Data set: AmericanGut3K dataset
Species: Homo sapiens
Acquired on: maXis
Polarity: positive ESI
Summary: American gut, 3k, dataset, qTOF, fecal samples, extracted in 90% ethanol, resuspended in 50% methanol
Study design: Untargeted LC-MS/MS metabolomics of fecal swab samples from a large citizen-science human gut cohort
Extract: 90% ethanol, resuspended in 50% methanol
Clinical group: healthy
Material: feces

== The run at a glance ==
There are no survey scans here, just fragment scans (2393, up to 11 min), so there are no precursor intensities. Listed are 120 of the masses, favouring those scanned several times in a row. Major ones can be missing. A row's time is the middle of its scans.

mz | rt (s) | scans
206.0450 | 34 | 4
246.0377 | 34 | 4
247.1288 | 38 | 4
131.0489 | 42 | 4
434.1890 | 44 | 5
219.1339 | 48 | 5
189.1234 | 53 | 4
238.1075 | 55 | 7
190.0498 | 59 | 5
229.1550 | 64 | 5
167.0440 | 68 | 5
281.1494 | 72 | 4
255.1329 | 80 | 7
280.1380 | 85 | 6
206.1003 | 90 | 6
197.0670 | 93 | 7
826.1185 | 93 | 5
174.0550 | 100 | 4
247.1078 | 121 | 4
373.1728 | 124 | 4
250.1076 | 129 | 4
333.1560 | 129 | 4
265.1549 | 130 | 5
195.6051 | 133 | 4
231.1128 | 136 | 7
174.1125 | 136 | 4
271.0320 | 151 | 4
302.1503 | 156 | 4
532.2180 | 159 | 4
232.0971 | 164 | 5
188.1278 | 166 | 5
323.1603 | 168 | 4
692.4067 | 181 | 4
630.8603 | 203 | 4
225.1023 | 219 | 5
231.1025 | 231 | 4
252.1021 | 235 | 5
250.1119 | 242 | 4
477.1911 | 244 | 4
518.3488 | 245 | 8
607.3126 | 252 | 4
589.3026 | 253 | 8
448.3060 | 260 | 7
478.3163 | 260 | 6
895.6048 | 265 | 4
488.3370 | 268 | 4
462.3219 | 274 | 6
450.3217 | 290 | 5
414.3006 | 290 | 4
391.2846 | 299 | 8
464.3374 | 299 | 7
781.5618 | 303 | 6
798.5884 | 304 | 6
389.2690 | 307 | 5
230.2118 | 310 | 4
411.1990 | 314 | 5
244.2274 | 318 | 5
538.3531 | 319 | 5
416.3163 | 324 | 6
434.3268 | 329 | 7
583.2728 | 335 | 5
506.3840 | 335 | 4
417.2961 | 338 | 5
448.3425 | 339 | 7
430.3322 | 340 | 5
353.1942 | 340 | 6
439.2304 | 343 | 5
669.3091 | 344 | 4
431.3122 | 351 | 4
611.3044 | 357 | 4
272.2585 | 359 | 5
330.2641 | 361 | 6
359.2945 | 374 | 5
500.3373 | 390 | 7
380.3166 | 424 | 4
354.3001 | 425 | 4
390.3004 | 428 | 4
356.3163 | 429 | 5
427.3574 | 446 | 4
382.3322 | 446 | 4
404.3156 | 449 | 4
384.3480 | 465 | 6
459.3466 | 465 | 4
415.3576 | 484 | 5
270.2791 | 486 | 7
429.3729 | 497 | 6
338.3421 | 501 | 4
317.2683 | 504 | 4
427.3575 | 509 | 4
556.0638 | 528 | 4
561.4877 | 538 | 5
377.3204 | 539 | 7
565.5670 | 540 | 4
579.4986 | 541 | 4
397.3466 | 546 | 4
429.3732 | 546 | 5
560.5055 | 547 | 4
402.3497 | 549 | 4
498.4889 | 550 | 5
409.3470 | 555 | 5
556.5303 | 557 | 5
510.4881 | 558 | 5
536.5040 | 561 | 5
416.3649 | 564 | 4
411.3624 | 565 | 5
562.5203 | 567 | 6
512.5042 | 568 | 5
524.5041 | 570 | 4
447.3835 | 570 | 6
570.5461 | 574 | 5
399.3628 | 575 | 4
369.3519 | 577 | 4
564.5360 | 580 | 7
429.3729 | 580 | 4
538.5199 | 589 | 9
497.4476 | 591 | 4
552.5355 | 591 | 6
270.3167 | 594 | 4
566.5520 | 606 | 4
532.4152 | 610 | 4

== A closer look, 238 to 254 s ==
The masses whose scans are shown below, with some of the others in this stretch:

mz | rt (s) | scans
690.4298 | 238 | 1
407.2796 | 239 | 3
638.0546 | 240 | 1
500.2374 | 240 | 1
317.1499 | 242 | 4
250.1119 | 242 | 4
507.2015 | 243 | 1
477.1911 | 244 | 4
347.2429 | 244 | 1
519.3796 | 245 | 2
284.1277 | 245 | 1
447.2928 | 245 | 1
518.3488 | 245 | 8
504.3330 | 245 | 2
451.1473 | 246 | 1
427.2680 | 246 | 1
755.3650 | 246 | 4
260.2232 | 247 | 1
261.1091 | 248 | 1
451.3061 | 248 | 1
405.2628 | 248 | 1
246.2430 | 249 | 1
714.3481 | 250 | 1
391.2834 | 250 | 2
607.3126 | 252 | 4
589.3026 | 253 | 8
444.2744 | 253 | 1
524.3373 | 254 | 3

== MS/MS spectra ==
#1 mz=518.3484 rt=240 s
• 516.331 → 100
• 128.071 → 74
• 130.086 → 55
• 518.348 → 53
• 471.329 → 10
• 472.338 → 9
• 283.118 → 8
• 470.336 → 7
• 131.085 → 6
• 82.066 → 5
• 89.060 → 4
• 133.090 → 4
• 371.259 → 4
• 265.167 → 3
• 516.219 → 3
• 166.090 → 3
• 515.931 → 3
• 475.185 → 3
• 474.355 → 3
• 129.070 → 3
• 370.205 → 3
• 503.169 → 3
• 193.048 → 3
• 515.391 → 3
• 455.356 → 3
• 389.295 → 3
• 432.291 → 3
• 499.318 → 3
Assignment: Best ion formula, uncertain: C30H48NO6+. This scan alone may not settle the call. Estimated probability 0.89.
Annotated peaks: 518.348 = precursor; 131.085 = C10H11+; 130.086 = C6H12NO2+; 128.071 = C6H10NO2+; 82.066 = C5H8N+

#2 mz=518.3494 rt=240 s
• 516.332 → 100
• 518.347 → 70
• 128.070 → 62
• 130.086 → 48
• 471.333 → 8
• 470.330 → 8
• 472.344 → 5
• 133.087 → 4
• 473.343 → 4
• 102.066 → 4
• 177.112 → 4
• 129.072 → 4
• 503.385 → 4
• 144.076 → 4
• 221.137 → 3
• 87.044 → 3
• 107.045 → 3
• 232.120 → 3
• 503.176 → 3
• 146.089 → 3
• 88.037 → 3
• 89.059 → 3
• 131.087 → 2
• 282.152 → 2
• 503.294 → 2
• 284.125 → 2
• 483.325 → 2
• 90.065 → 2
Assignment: Best ion formula, uncertain: C30H48NO6+. This scan alone may not settle the call. Estimated probability 0.72.
Annotated peaks: 518.347 = precursor; 130.086 = C6H12NO2+; 128.070 = C6H10NO2+

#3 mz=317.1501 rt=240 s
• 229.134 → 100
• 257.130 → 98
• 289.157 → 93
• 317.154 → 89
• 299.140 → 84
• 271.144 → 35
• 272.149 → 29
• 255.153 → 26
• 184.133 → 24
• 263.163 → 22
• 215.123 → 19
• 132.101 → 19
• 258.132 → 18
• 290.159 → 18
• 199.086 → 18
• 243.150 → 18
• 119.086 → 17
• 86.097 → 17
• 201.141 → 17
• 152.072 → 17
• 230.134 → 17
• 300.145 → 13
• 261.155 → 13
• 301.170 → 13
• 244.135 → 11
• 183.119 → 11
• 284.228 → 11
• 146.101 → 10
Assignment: Neutral losses: H2O to 299.140, CH2O2 to 271.144. By mass alone: 132.101 C6H14NO2+, 119.086 C9H11+.

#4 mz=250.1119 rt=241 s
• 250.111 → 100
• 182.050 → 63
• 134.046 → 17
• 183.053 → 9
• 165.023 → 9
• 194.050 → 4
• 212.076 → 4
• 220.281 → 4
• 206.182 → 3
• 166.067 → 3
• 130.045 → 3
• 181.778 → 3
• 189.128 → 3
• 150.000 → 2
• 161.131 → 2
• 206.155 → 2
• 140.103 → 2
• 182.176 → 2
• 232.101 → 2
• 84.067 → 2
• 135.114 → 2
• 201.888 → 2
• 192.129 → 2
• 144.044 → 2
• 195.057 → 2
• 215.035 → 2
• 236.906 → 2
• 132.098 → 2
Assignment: Likely formula C11H15N5S ([M+H]+, ion C11H16N5S+). This scan alone may not settle the call. Estimated probability 0.71.
Annotated peaks: 250.111 = precursor; 194.050 = C7H8N5S+ (C4H8 lost); 182.050 = C6H8N5S+ (C5H8 lost); 166.067 = C9H12NS+ (C2H4N4 lost); 165.023 = C6H5N4S+ (C5H11N lost); 134.046 = C5H4N5+ (C6H12S lost)
Chance of each structure for C11H15N5S [M+H]+: N-(3-methylbut-2-enyl)-2-methylsulfanyl-7H-purin-6-amine, CSc1nc(NCC=C(C)C)c2[nH]cnc2n1: 0.17; none of these: 0.83

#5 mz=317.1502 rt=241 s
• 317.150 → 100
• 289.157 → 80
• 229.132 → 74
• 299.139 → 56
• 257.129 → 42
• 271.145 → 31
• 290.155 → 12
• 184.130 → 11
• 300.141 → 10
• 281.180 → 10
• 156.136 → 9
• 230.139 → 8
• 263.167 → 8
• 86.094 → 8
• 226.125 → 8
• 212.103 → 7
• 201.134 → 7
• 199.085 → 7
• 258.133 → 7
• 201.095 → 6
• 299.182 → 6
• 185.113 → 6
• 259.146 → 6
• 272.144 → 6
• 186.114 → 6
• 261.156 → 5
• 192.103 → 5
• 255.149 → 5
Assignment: Composition C17H21N2O4+; not identified further. This scan alone may not settle the call.

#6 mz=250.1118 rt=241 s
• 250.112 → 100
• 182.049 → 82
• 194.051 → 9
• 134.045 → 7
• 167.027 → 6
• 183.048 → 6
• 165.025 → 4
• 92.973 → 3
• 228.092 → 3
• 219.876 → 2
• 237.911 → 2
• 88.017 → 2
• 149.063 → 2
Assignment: Likely formula C11H15N5S ([M+H]+, ion C11H16N5S+). This scan alone may not settle the call. Estimated probability 0.71.
Annotated peaks: 250.112 = precursor; 182.049 = C6H8N5S+ (C5H8 lost)
Chance of each structure for C11H15N5S [M+H]+: N-(3-methylbut-2-enyl)-2-methylsulfanyl-7H-purin-6-amine, CSc1nc(NCC=C(C)C)c2[nH]cnc2n1: 0.17; none of these: 0.83

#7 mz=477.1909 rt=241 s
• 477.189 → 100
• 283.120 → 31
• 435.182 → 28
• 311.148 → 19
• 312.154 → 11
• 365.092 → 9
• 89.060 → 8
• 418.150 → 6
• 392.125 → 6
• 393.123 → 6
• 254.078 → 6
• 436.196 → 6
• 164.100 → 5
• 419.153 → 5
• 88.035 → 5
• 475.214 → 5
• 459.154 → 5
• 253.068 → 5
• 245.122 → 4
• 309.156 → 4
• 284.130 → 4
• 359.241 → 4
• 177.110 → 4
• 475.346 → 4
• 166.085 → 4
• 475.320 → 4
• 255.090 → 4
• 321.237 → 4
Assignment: Best ion formula, uncertain: C21H29N6O5S+. Estimated probability 0.66.
Annotated peaks: 477.189 = precursor; 393.123 = C20H19N5O2S+•; 392.125 = C16H20N6O4S+•; 365.092 = C18H15N5O2S+•; 312.154 = C14H22N3O5+ (C7H7N3S lost); 311.148 = C9H23N6O4S+ (C12H6O lost); 309.156 = C14H21N4O4+ (C7H8N2OS lost); 284.130 = C14H22NO3S+ (C7H7N5O2 lost); 283.120 = C17H17NO3+•; 255.090 = C10H15N4O2S+; 245.122 = C15H19NS+•; 166.085 = C9H12NO2+
Chance of each structure for C21H28N6O5S [M+H]+: CCCc1nc(C)c2c(=O)[nH]c(-c3cc(S(=O)(=O)NCCNC(C)=O)ccc3OCC)nn12 (in silico): 0.20; none of these: 0.80

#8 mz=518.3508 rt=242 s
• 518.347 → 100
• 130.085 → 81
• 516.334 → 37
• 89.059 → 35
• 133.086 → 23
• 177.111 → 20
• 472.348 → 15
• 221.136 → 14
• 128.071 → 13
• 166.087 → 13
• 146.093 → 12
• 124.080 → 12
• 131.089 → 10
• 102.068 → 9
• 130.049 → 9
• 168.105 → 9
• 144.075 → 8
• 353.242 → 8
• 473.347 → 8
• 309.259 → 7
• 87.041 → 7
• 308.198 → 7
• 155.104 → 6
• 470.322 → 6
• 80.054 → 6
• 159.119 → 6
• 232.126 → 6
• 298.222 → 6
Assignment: By mass alone: 133.086 C6H13O3+, 128.071 C6H10NO2+.

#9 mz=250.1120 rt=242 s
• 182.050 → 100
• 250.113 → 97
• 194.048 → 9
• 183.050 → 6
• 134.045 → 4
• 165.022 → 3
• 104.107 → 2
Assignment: Neutral losses: C5H8 to 182.050.

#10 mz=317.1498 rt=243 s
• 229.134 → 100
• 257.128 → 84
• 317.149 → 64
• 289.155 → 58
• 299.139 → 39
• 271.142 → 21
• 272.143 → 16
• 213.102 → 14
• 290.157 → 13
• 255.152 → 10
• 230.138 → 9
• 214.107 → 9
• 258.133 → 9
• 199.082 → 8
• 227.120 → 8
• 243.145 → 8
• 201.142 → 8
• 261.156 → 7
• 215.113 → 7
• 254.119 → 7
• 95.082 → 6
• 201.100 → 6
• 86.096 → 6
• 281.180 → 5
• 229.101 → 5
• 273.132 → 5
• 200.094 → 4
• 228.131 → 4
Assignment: Likely formula C17H20N2O4 ([M+H]+, ion C17H21N2O4+). Estimated probability 0.81.
Annotated peaks: 317.149 = precursor; 299.139 = C17H19N2O3+ (H2O lost); 257.128 = C15H17N2O2+ (C2H4O2 lost); 229.134 = C14H17N2O+ (C3H4O3 lost); 214.107 = C10H16NO4+ (C7H5N lost); 213.102 = C13H13N2O+ (C4H8O3 lost); 86.096 = C5H12N+
Chance of each structure for C17H20N2O4 [M+H]+: CCC1=C(C)C(=O)NC1=Cc1[nH]c(C=O)c(CCC(=O)O)c1C (in silico): 0.11; CCC1=C(C)C(=Cc2[nH]c(C=O)c(CCC(=O)O)c2C)NC1=O (in silico): 0.05; none of these: 0.84

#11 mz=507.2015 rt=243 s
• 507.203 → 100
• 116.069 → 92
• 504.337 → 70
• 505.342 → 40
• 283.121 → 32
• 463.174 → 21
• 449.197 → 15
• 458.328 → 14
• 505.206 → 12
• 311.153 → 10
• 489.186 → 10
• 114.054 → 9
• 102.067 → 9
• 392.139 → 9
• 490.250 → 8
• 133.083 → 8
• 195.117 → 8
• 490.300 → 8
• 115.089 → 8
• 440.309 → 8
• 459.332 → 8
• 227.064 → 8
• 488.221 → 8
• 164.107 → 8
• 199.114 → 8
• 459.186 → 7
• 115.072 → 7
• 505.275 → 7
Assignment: Likely formula C22H30N6O6S ([M+H]+, ion C22H31N6O6S+). Estimated probability 0.74.
Annotated peaks: 507.203 = precursor; 463.174 = C20H27N6O5S+ (C2H4O lost); 311.153 = C14H23N4O2S+ (C8H8N2O4 lost); 283.121 = C11H23O6S+; 227.064 = C13H11N2S+; 195.117 = C15H15+; 164.107 = C10H14NO+; 114.054 = C5H8NO2+; 102.067 = C3H8N3O+
Chance of each structure for C22H30N6O6S [M+H]+: CCCc1nc(C)c2c(=O)[nH]c(-c3cc(S(=O)(=O)NCCNC(=O)C(C)O)ccc3OCC)nn12 (in silico): 0.20; none of these: 0.80

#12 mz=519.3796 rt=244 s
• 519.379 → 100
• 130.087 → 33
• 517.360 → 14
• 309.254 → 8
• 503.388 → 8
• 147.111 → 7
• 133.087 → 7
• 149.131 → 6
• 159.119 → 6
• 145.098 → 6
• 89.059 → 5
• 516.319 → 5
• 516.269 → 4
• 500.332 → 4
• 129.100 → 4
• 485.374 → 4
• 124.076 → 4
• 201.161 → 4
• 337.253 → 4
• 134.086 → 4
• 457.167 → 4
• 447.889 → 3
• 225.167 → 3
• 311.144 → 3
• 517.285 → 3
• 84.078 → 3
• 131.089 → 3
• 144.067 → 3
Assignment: Best ion formula, uncertain: C30H51N2O5+.

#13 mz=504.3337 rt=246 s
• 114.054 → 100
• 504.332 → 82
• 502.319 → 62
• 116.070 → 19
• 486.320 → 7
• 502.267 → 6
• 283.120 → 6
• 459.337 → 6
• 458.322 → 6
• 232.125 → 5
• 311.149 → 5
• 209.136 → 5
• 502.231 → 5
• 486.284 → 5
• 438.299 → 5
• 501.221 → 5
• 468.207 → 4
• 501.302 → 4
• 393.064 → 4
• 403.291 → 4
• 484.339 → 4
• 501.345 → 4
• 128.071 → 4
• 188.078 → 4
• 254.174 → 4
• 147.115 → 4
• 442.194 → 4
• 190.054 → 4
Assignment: Best ion formula, uncertain: C29H46NO6+. This scan alone may not settle the call. Estimated probability 0.72.
Annotated peaks: 504.332 = precursor; 486.320 = C29H44NO5+ (H2O lost); 438.299 = C28H40NO3+; 311.149 = C16H23O6+ (C13H23N lost); 116.070 = C5H10NO2+; 114.054 = C5H8NO2+

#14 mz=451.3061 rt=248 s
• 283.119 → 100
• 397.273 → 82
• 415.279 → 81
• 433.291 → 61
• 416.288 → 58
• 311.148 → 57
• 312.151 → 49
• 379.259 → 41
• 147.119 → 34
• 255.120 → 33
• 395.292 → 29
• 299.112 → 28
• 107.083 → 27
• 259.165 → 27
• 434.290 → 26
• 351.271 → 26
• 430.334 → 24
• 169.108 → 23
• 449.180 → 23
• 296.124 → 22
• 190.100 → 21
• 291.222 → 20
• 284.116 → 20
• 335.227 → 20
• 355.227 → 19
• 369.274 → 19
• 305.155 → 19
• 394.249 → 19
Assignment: Neutral losses: 3 H2O to 397.273. By mass alone: 169.108 C7H13N4O+.

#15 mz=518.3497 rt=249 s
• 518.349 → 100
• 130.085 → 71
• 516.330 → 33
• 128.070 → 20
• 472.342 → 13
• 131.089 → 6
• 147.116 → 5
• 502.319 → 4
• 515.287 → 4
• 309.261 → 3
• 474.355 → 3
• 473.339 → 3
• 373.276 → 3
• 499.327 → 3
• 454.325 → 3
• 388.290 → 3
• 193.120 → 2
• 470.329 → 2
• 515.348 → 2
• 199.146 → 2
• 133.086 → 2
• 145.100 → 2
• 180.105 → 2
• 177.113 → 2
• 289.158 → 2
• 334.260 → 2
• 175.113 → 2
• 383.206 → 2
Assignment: Best ion formula, uncertain: C30H48NO6+. This scan alone may not settle the call. Estimated probability 0.78.
Annotated peaks: 518.349 = precursor; 472.342 = C29H46NO4+ (CH2O2 lost); 147.116 = C11H15+; 130.085 = C6H12NO2+; 128.070 = C6H10NO2+

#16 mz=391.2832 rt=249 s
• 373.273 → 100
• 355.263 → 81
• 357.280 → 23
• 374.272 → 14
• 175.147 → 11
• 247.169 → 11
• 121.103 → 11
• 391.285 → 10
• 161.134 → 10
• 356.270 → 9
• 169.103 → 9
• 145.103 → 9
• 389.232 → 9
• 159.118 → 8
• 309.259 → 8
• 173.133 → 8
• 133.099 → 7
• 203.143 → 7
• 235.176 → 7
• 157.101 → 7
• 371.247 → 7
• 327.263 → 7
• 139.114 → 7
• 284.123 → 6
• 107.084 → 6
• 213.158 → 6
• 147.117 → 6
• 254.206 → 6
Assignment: Composition C24H39O4+; not identified further. Estimated probability 0.96.
Annotated peaks: 391.285 = precursor; 373.273 = C24H37O3+ (H2O lost); 355.263 = C24H35O2+ (2 H2O lost); 247.169 = C16H23O2+ (C8H16O2 lost); 203.143 = C14H19O+ (C10H20O3 lost); 175.147 = C13H19+; 157.101 = C12H13+; 147.117 = C11H15+

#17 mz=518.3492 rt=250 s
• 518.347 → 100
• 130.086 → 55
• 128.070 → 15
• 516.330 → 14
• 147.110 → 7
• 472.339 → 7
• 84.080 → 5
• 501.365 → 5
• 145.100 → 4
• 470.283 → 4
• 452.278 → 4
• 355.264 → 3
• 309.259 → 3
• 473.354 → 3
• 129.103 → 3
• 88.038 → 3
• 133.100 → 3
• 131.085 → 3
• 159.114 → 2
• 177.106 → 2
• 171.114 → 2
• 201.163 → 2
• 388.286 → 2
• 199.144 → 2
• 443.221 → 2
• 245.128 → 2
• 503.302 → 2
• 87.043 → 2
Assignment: Best ion formula, uncertain: C30H48NO6+. This scan alone may not settle the call. Estimated probability 0.79.
Annotated peaks: 518.347 = precursor; 452.278 = C28H38NO4+; 145.100 = C11H13+; 131.085 = C10H11+; 130.086 = C6H12NO2+; 128.070 = C6H10NO2+; 84.080 = C5H10N+

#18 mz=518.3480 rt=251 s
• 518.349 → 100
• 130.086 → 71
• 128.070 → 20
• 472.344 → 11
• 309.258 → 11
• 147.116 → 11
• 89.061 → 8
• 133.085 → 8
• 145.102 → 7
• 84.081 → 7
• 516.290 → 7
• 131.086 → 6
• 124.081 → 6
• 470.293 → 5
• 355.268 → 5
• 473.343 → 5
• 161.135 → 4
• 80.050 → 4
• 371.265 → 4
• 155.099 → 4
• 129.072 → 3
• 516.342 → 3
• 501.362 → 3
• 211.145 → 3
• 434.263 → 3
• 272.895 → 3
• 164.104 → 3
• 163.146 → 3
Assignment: Composition C30H48NO6+; not identified further. Estimated probability 0.94.
Annotated peaks: 309.258 = C23H33+; 147.116 = C11H15+; 145.102 = C11H13+; 130.086 = C6H12NO2+; 128.070 = C6H10NO2+; 84.081 = C5H10N+

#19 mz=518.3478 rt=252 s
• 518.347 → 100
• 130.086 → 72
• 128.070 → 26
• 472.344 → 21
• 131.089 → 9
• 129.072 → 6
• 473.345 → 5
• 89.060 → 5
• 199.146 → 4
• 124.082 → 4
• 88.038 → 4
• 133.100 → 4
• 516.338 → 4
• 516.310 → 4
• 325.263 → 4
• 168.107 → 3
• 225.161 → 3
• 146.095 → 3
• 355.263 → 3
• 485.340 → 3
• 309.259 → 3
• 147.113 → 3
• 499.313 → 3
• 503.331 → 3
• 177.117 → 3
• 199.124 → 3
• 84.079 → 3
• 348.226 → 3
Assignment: Best ion formula, uncertain: C30H48NO6+. Estimated probability 0.80.
Annotated peaks: 518.347 = precursor; 355.263 = C24H35O2+ (C6H13NO4 lost); 130.086 = C6H12NO2+; 128.070 = C6H10NO2+; 88.038 = C3H6NO2+

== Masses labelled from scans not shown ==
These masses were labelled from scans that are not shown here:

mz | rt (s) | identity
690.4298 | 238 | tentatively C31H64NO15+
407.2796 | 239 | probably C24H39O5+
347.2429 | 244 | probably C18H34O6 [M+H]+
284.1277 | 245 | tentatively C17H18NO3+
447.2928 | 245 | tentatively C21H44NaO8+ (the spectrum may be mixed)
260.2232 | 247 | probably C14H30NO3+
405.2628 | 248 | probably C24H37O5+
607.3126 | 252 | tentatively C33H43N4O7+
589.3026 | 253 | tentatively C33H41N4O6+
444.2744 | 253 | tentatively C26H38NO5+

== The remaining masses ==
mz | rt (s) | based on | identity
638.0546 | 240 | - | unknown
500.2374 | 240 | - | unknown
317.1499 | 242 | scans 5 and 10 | probably C17H20N2O4 [M+H]+
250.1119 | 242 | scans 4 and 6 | probably C11H15N5S [M+H]+
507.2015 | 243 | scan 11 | probably C22H30N6O6S [M+H]+
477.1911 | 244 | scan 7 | tentatively C21H29N6O5S+
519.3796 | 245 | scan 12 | tentatively C30H51N2O5+
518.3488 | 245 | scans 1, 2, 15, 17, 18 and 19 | tentatively C30H48NO6+
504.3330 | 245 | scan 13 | tentatively C29H46NO6+
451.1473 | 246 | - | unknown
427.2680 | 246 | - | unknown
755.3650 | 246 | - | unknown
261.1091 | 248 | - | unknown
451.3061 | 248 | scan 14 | unknown
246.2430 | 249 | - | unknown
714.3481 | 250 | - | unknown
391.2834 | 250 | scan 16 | C24H39O4+
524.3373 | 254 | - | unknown